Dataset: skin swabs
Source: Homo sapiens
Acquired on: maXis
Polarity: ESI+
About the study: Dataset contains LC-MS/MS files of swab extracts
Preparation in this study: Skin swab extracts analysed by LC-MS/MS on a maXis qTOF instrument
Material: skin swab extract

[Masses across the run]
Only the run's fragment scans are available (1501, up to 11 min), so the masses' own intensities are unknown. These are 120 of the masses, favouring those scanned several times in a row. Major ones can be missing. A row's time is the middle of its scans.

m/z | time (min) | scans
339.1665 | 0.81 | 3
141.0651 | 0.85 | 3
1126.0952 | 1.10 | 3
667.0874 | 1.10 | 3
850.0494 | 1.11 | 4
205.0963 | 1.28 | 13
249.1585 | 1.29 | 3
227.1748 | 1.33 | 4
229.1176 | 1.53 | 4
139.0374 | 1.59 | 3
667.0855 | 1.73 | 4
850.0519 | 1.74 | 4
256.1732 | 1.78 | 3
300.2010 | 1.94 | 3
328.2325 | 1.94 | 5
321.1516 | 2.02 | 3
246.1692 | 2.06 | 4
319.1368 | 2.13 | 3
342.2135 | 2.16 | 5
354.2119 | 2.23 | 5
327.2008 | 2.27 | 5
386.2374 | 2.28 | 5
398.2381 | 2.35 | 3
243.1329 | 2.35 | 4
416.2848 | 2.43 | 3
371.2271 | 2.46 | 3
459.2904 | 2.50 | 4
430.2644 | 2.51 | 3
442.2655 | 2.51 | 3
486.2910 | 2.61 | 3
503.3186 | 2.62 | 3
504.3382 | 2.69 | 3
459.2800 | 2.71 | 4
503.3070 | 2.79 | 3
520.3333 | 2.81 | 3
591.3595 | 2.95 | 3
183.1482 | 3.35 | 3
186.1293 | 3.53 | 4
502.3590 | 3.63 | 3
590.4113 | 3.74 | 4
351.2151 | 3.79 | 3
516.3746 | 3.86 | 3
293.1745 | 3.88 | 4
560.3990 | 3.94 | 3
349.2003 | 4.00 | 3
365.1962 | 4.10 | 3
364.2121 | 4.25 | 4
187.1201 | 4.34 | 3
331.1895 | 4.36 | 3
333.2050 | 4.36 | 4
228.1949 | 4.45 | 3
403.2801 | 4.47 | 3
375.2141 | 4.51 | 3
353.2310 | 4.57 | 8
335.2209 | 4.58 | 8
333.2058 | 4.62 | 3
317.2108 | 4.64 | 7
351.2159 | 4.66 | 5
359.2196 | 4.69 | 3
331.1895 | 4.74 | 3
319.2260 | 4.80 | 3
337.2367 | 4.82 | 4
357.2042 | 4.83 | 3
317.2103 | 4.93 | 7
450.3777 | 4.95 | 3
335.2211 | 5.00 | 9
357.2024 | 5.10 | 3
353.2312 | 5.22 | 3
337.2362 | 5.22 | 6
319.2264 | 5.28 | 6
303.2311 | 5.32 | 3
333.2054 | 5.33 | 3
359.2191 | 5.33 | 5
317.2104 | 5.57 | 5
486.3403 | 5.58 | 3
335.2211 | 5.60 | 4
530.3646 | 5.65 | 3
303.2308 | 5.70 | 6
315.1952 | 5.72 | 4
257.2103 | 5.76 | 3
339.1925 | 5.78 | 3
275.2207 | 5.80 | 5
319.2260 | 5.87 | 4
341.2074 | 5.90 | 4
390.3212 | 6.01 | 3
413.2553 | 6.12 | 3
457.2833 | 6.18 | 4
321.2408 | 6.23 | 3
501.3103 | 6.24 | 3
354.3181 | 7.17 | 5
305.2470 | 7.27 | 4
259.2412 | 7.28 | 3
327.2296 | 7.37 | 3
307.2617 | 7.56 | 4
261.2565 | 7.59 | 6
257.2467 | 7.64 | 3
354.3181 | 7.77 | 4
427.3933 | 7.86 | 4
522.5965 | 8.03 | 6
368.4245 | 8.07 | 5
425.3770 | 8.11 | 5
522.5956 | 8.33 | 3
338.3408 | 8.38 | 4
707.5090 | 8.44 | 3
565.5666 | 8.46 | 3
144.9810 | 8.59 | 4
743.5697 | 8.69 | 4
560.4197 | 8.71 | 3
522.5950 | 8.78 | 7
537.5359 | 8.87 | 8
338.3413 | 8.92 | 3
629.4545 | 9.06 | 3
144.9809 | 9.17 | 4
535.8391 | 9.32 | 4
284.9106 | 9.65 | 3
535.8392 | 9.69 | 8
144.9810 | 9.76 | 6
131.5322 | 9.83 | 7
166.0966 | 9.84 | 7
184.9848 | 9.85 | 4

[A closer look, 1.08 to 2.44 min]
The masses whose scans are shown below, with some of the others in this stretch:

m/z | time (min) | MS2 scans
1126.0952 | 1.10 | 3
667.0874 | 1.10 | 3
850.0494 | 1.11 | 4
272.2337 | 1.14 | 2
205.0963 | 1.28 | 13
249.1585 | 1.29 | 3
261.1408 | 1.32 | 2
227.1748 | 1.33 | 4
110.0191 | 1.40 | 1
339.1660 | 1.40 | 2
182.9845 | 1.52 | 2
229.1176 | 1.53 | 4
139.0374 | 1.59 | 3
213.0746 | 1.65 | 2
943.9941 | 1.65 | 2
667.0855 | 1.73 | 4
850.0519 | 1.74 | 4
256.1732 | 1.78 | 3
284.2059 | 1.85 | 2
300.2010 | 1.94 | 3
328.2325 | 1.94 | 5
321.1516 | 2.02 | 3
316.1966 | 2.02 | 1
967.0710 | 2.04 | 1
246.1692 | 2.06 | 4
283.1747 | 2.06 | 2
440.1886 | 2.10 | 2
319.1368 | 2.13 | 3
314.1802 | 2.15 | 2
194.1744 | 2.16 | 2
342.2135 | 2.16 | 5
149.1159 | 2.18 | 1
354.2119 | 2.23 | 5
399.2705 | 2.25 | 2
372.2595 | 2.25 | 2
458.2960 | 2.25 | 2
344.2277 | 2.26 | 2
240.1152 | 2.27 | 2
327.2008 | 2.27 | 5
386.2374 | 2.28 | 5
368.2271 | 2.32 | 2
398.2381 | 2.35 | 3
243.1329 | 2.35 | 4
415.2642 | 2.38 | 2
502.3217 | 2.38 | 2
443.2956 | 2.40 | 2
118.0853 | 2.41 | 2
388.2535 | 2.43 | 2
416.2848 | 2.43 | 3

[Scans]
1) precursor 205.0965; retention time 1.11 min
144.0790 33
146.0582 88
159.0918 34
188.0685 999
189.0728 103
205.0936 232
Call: Composition C11H13N2O2+; not identified further. Estimated probability 1.00. Likely class: Indoles and derivatives.
Peak assignments: 146.0582 C9H8NO+; 188.0685 C11H10NO2+

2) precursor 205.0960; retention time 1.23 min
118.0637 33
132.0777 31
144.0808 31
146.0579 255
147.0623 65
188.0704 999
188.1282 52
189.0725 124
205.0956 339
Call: Putatively Tryptophan (C11H12N2O2, [M+H]+): NC(Cc1c[nH]c2ccccc12)C(=O)O Alternative with the same formula: O=C(O)CNCc1c[nH]c2ccccc12. Belongs to Indoles and derivatives.
Peak assignments: 118.0637 C8H8N+; 144.0808 C10H10N+; 188.0704 C11H10NO2+; 205.0956 C11H13N2O2+ (precursor)

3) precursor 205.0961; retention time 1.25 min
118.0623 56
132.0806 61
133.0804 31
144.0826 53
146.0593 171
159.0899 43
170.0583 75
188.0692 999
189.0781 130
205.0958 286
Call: Tryptophan, C11H12N2O2, [M+H]+, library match (level 2). SMILES NC(Cc1c[nH]c2ccccc12)C(=O)O The isomer O=C(O)CNCc1c[nH]c2ccccc12 fits about as well. Class: Indoles and derivatives.
Peak assignments: 132.0806 C9H10N+; 146.0593 C9H8NO+; 159.0899 C10H11N2+; 170.0583 C11H8NO+; 188.0692 C11H10NO2+; 205.0958 C11H13N2O2+ (precursor)

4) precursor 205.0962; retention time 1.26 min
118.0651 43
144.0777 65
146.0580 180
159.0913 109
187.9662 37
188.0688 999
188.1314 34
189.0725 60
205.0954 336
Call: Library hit: Tryptophan; C11H12N2O2; [M+H]+; NC(Cc1c[nH]c2ccccc12)C(=O)O. The spectrum does not separate it from O=C(O)CNCc1c[nH]c2ccccc12. Belongs to Indoles and derivatives.
Peak assignments: 118.0651 C8H8N+; 146.0580 C9H8NO+; 159.0913 C10H11N2+; 188.0688 C11H10NO2+; 205.0954 C11H13N2O2+ (precursor)

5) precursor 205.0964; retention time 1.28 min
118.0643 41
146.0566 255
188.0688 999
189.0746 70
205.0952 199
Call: Tryptophan, C11H12N2O2, [M+H]+, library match (level 2). SMILES NC(Cc1c[nH]c2ccccc12)C(=O)O The isomer O=C(O)CNCc1c[nH]c2ccccc12 fits about as well. Class: Organoheterocyclic compounds / Indoles and derivatives.
Peak assignments: 118.0643 C8H8N+; 188.0688 C11H10NO2+; 205.0952 C11H13N2O2+ (precursor)

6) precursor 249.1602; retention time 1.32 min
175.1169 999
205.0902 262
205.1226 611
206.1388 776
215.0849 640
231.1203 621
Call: Best ion formula, uncertain: C12H22N2NaO2+. This ion alone may not settle the call.

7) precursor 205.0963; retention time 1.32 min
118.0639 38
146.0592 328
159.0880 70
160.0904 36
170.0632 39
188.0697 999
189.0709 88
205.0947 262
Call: Tryptophan, C11H12N2O2, [M+H]+, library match (level 2). SMILES NC(Cc1c[nH]c2ccccc12)C(=O)O Could also be O=C(O)CNCc1c[nH]c2ccccc12. Class: Organoheterocyclic compounds / Indoles and derivatives.
Peak assignments: 118.0639 C8H8N+; 146.0592 C9H8NO+; 188.0697 C11H10NO2+; 205.0947 C11H13N2O2+ (precursor)

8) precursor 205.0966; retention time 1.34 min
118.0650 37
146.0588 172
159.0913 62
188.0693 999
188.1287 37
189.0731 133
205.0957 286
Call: C11H12N2O2, seen as [M+H]+. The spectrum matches Tryptophan, C(=O)(O)C(N)Cc1c[nH]c2ccccc12 (MSI level 2). Could also be O=C(O)CNCc1c[nH]c2ccccc12. Class: Organoheterocyclic compounds > Indoles and derivatives.
Peak assignments: 118.0650 C8H8N+; 146.0588 C9H8NO+; 159.0913 C10H11N2+; 188.0693 C11H10NO2+; 205.0957 C11H13N2O2+ (precursor)

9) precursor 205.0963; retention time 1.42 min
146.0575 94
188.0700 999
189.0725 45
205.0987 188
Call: C11H12N2O2, seen as [M+H]+. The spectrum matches Tryptophan, c1cccc2c(CC(N)C(=O)O)c[nH]c12 (MSI level 2). Could also be O=C(O)CNCc1c[nH]c2ccccc12. Class: Indoles and derivatives.
Peak assignments: 188.0700 C11H10NO2+; 205.0987 C11H13N2O2+ (precursor)

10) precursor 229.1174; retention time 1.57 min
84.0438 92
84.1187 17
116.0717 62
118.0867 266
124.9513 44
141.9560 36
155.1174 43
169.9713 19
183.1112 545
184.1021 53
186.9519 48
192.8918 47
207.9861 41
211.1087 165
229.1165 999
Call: Likely formula C10H16N2O4 ([M+H]+, ion C10H17N2O4+). Estimated probability 0.84. Likely class: Carboxylic acids and derivatives.
Structure candidates for C10H16N2O4 [M+H]+, most likely first: Pyroglutamylvaline, CC(C)C(NC(=O)C1CCC(=O)N1)C(=O)O: 26%; something else: 74%
Peak assignments: 84.0438 C4H6NO+; 116.0717 C5H10NO2+; 118.0867 C5H12NO2+; 155.1174 C8H15N2O+; 183.1112 C9H15N2O2+; 211.1087 C10H15N2O3+; 229.1165 C10H17N2O4+ (precursor)

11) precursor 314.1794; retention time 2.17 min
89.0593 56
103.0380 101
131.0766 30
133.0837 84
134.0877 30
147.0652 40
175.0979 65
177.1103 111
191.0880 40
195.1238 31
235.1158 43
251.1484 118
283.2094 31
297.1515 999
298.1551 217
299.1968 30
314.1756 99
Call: Likely formula C12H24O8 ([M+NH4]+, ion C12H28NO8+). Estimated probability 0.94.
Peak assignments: 89.0593 C4H9O2+; 103.0380 C4H7O3+; 147.0652 C6H11O4+; 177.1103 C8H17O4+; 235.1158 C10H19O6+; 251.1484 C11H23O6+; 297.1515 C12H25O8+

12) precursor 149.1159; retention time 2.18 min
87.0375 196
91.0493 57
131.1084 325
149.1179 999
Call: Best ion formula, uncertain: C7H17O3+. A better scan would help confirm this.

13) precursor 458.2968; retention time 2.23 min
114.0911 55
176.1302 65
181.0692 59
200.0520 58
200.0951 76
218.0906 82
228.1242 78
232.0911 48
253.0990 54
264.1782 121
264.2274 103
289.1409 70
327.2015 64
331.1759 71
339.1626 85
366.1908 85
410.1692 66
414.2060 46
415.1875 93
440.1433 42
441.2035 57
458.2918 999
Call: Best ion formula, uncertain: C20H44NO10+. A better scan would help confirm this.

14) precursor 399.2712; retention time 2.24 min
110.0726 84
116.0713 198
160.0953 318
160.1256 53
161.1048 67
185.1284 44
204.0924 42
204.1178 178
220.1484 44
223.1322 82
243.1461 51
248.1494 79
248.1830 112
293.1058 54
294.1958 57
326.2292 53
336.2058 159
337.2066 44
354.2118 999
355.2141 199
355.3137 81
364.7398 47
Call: Losses from the precursor: C2H7N to 354.2118. By mass alone: 116.0713 C5H10NO2+. Formula: undetermined. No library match.

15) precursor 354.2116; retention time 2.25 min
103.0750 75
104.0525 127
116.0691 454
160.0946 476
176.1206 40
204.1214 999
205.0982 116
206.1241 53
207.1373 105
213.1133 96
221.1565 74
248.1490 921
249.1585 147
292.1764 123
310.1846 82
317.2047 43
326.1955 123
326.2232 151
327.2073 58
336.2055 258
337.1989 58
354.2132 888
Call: Likely formula C15H31NO8 ([M+H]+, ion C15H32NO8+). Estimated probability 0.92.
Peak assignments: 103.0750 C5H11O2+; 116.0691 C5H10NO2+; 204.1214 C9H18NO4+; 207.1373 C13H19O2+; 248.1490 C11H22NO5+; 292.1764 C13H26NO6+; 310.1846 C13H28NO7+; 354.2132 C15H32NO8+ (precursor)

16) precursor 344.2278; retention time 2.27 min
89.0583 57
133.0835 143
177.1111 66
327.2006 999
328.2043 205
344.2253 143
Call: C14H30O8, seen as [M+NH4]+; assigned to heptaethylene glycol, OCCOCCOCCOCCOCCOCCOCCO. Estimated probability 0.97. Likely class: Organooxygen compounds.
Structure candidates for C14H30O8 [M+NH4]+, most likely first: heptaethylene glycol, OCCOCCOCCOCCOCCOCCOCCO: 97%; something else: 3%
Peak assignments: 89.0583 C4H9O2+ from *CCOCCO; 177.1111 C8H17O4+ from *CCOCCOCCOCCO; 327.2006 C14H31O8+; 344.2253 C14H34NO8+ (precursor)

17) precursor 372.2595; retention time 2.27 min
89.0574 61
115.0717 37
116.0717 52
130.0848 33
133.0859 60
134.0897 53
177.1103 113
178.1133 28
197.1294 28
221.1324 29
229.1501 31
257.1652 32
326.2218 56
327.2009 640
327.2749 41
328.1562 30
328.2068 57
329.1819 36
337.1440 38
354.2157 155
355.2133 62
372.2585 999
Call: Losses from the precursor: C2H7N to 327.2009. By mass alone: 116.0717 C5H10NO2+. Formula: undetermined. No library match.

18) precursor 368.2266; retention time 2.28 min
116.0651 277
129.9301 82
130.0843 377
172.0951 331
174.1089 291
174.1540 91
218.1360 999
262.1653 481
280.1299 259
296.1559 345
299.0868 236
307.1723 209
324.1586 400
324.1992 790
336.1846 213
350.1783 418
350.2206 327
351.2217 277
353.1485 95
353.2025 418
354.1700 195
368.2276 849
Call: [M+CH3CN+H]+ of C14H30O8; best candidate, uncertain: heptaethylene glycol, OCCOCCOCCOCCOCCOCCOCCO. This ion alone may not settle the call. Estimated probability 0.52.
Peak assignments: 130.0843 C6H12NO2+; 172.0951 C8H14NO3+; 218.1360 C10H20NO4+; 262.1653 C12H24NO5+; 307.1723 C14H27O7+; 324.1992 C14H30NO7+; 350.2206 C16H32NO7+; 368.2276 C16H34NO8+ (precursor)

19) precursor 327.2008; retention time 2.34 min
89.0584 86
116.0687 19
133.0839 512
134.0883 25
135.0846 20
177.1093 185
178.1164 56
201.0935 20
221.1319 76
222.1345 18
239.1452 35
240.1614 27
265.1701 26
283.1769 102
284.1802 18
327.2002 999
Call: Elutes with scan 16, and the two masses fit one molecule, C14H30O8, as [M+NH4]+ there and [M+H]+ here. Likely heptaethylene glycol, OCCOCCOCCOCCOCCOCCOCCO (C14H30O8, [M+H]+). Estimated probability 0.78. Likely class: Organooxygen compounds. A better scan would help confirm this.
Structure candidates for C14H30O8 [M+H]+, most likely first: heptaethylene glycol, OCCOCCOCCOCCOCCOCCOCCO: 78%; COCCOCOCCOCCOCCOCOCCOC: 5%; something else: 17%
Peak assignments: 89.0584 C4H9O2+ from *CCOCCO; 133.0839 C6H13O3+ from *CCOCCOCCO; 283.1769 C12H27O7+; 327.2002 C14H31O8+ (precursor)

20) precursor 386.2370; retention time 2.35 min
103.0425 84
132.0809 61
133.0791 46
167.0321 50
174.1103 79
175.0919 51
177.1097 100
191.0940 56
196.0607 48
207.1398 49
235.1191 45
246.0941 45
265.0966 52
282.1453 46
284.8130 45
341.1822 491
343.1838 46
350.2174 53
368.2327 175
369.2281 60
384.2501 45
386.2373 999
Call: Best ion formula, uncertain: C20H33N3NaO3+. A better scan would help confirm this. Estimated probability 0.63.
Peak assignments: 132.0809 C9H10N+; 174.1103 C8H16NO3+; 207.1398 C13H19O2+; 282.1453 C16H21NNaO2+; 341.1822 C18H26N2NaO3+; 368.2327 C20H31N3NaO2+; 386.2373 C20H33N3NaO3+ (precursor)

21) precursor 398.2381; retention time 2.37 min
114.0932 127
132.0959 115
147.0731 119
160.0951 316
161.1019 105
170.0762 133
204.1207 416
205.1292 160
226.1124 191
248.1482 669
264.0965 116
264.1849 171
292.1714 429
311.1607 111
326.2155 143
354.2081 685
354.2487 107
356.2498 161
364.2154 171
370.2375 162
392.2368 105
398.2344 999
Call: Composition C17H36NO9+; not identified further. A better scan would help confirm this.

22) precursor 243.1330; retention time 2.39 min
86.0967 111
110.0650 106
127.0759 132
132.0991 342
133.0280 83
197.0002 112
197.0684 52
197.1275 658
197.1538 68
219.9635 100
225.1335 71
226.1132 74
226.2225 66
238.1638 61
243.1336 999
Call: Likely formula C11H18N2O4 ([M+H]+, ion C11H19N2O4+). Estimated probability 0.96. Likely class: Carboxylic acids and derivatives.
Structure candidates for C11H18N2O4 [M+H]+, most likely first: Pyroglutamylleucine, CC(C)CC(NC(=O)C1CCC(=O)N1)C(=O)O: 35%; PyroglutamylIsoleucine, CCC(C)C(NC(=O)C1CCC(=O)N1)C(=O)O: 30%; 2-[(5-oxopyrrolidine-2-carbonyl)amino]hexanoic acid, CCCCC(NC(=O)C1CCC(=O)N1)C(=O)O: 8%; something else: 27%
Peak assignments: 86.0967 C5H12N+; 127.0759 C7H11O2+; 133.0280 C8H5O2+; 197.1275 C10H17N2O2+; 243.1336 C11H19N2O4+ (precursor)

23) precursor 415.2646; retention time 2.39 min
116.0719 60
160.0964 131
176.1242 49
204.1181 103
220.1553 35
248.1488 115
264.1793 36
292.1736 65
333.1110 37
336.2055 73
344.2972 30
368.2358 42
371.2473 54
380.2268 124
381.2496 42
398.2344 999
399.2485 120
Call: Best ion formula, uncertain: C17H39N2O9+. This ion alone may not settle the call. Estimated probability 0.81.
Peak assignments: 116.0719 C5H10NO2+; 160.0964 C7H14NO3+; 380.2268 C17H34NO8+; 398.2344 C17H36NO9+

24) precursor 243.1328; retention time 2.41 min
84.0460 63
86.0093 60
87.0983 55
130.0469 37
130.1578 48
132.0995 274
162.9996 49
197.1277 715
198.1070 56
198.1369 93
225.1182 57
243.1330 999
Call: Likely formula C11H18N2O4 ([M+H]+, ion C11H19N2O4+). Estimated probability 0.88. Likely class: Carboxylic acids and derivatives. A better scan would help confirm this.
Structure candidates for C11H18N2O4 [M+H]+, most likely first: Pyroglutamylleucine, CC(C)CC(NC(=O)C1CCC(=O)N1)C(=O)O: 36%; PyroglutamylIsoleucine, CCC(C)C(NC(=O)C1CCC(=O)N1)C(=O)O: 17%; 2-[(5-oxopyrrolidine-2-carbonyl)amino]hexanoic acid, CCCCC(NC(=O)C1CCC(=O)N1)C(=O)O: 10%; something else: 37%
Peak assignments: 84.0460 C4H6NO+; 197.1277 C10H17N2O2+; 243.1330 C11H19N2O4+ (precursor)

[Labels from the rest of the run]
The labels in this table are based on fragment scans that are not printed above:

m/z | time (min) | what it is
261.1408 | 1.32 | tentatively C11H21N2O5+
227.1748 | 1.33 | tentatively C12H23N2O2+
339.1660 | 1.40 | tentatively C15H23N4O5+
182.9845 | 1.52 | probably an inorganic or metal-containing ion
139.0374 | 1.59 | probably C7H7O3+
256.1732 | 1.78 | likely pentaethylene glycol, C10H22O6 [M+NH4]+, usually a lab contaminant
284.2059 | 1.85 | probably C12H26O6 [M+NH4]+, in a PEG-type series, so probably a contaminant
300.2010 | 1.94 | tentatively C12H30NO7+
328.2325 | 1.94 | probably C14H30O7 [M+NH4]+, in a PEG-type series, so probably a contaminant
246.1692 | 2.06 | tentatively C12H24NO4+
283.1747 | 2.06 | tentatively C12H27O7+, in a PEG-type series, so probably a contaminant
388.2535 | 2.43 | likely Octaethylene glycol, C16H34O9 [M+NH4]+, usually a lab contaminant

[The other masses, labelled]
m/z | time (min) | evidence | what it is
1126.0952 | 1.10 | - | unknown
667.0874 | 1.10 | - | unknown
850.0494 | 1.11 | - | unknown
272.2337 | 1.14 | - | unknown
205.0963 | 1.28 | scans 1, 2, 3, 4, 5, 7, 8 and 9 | putatively Tryptophan or an isomer, C11H12N2O2 [M+H]+
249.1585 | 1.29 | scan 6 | tentatively C12H22N2NaO2+
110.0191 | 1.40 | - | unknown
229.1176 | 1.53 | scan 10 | probably C10H16N2O4 [M+H]+
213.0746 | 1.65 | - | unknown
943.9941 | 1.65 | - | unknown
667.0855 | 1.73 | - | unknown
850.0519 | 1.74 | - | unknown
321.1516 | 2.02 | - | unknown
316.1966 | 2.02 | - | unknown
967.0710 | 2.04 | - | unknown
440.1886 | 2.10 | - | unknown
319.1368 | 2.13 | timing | probably [M+Na]+ of the molecule that gives 314.1802 (C12H24O8)
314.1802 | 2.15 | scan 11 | probably C12H24O8 [M+NH4]+
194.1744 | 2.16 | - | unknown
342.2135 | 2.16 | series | likely an ethoxylated polymer, in a series with steps of C2H4O
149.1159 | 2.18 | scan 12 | tentatively C7H17O3+
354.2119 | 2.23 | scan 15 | probably C15H31NO8 [M+H]+, in a PEG-type series, so probably a contaminant
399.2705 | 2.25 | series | likely an ethoxylated polymer, in a series with steps of C2H4O
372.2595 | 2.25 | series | likely an ethoxylated polymer, in a series with steps of C2H4O
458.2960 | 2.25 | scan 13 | tentatively C20H44NO10+
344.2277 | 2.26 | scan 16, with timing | probably [M+NH4]+ of the molecule that gives 327.2008 (likely heptaethylene glycol), usually a lab contaminant
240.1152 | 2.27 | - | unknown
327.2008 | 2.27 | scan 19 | likely heptaethylene glycol, C14H30O8 [M+H]+, usually a lab contaminant
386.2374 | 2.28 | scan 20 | tentatively C20H33N3NaO3+
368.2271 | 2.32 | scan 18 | tentatively heptaethylene glycol, C14H30O8 [M+CH3CN+H]+, usually a lab contaminant
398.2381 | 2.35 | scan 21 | probably C17H36NO9+, in a PEG-type series, so probably a contaminant
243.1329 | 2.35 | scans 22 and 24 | probably C11H18N2O4 [M+H]+
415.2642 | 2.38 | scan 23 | tentatively C17H39N2O9+
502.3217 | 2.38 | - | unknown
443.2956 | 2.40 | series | likely an ethoxylated polymer, in a series with steps of C2H4O
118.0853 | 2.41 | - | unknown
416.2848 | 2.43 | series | likely an ethoxylated polymer, in a series with steps of C2H4O

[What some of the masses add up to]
- At 2.15 min, 2 masses probably come from one molecule, C12H24O8: 314.1802 [M+NH4]+ and 319.1368 [M+Na]+.
- At 2.27 min, 2 masses probably come from one molecule, likely heptaethylene glycol (C14H30O8), usually a lab contaminant: 327.2008 [M+H]+ and 344.2277 [M+NH4]+.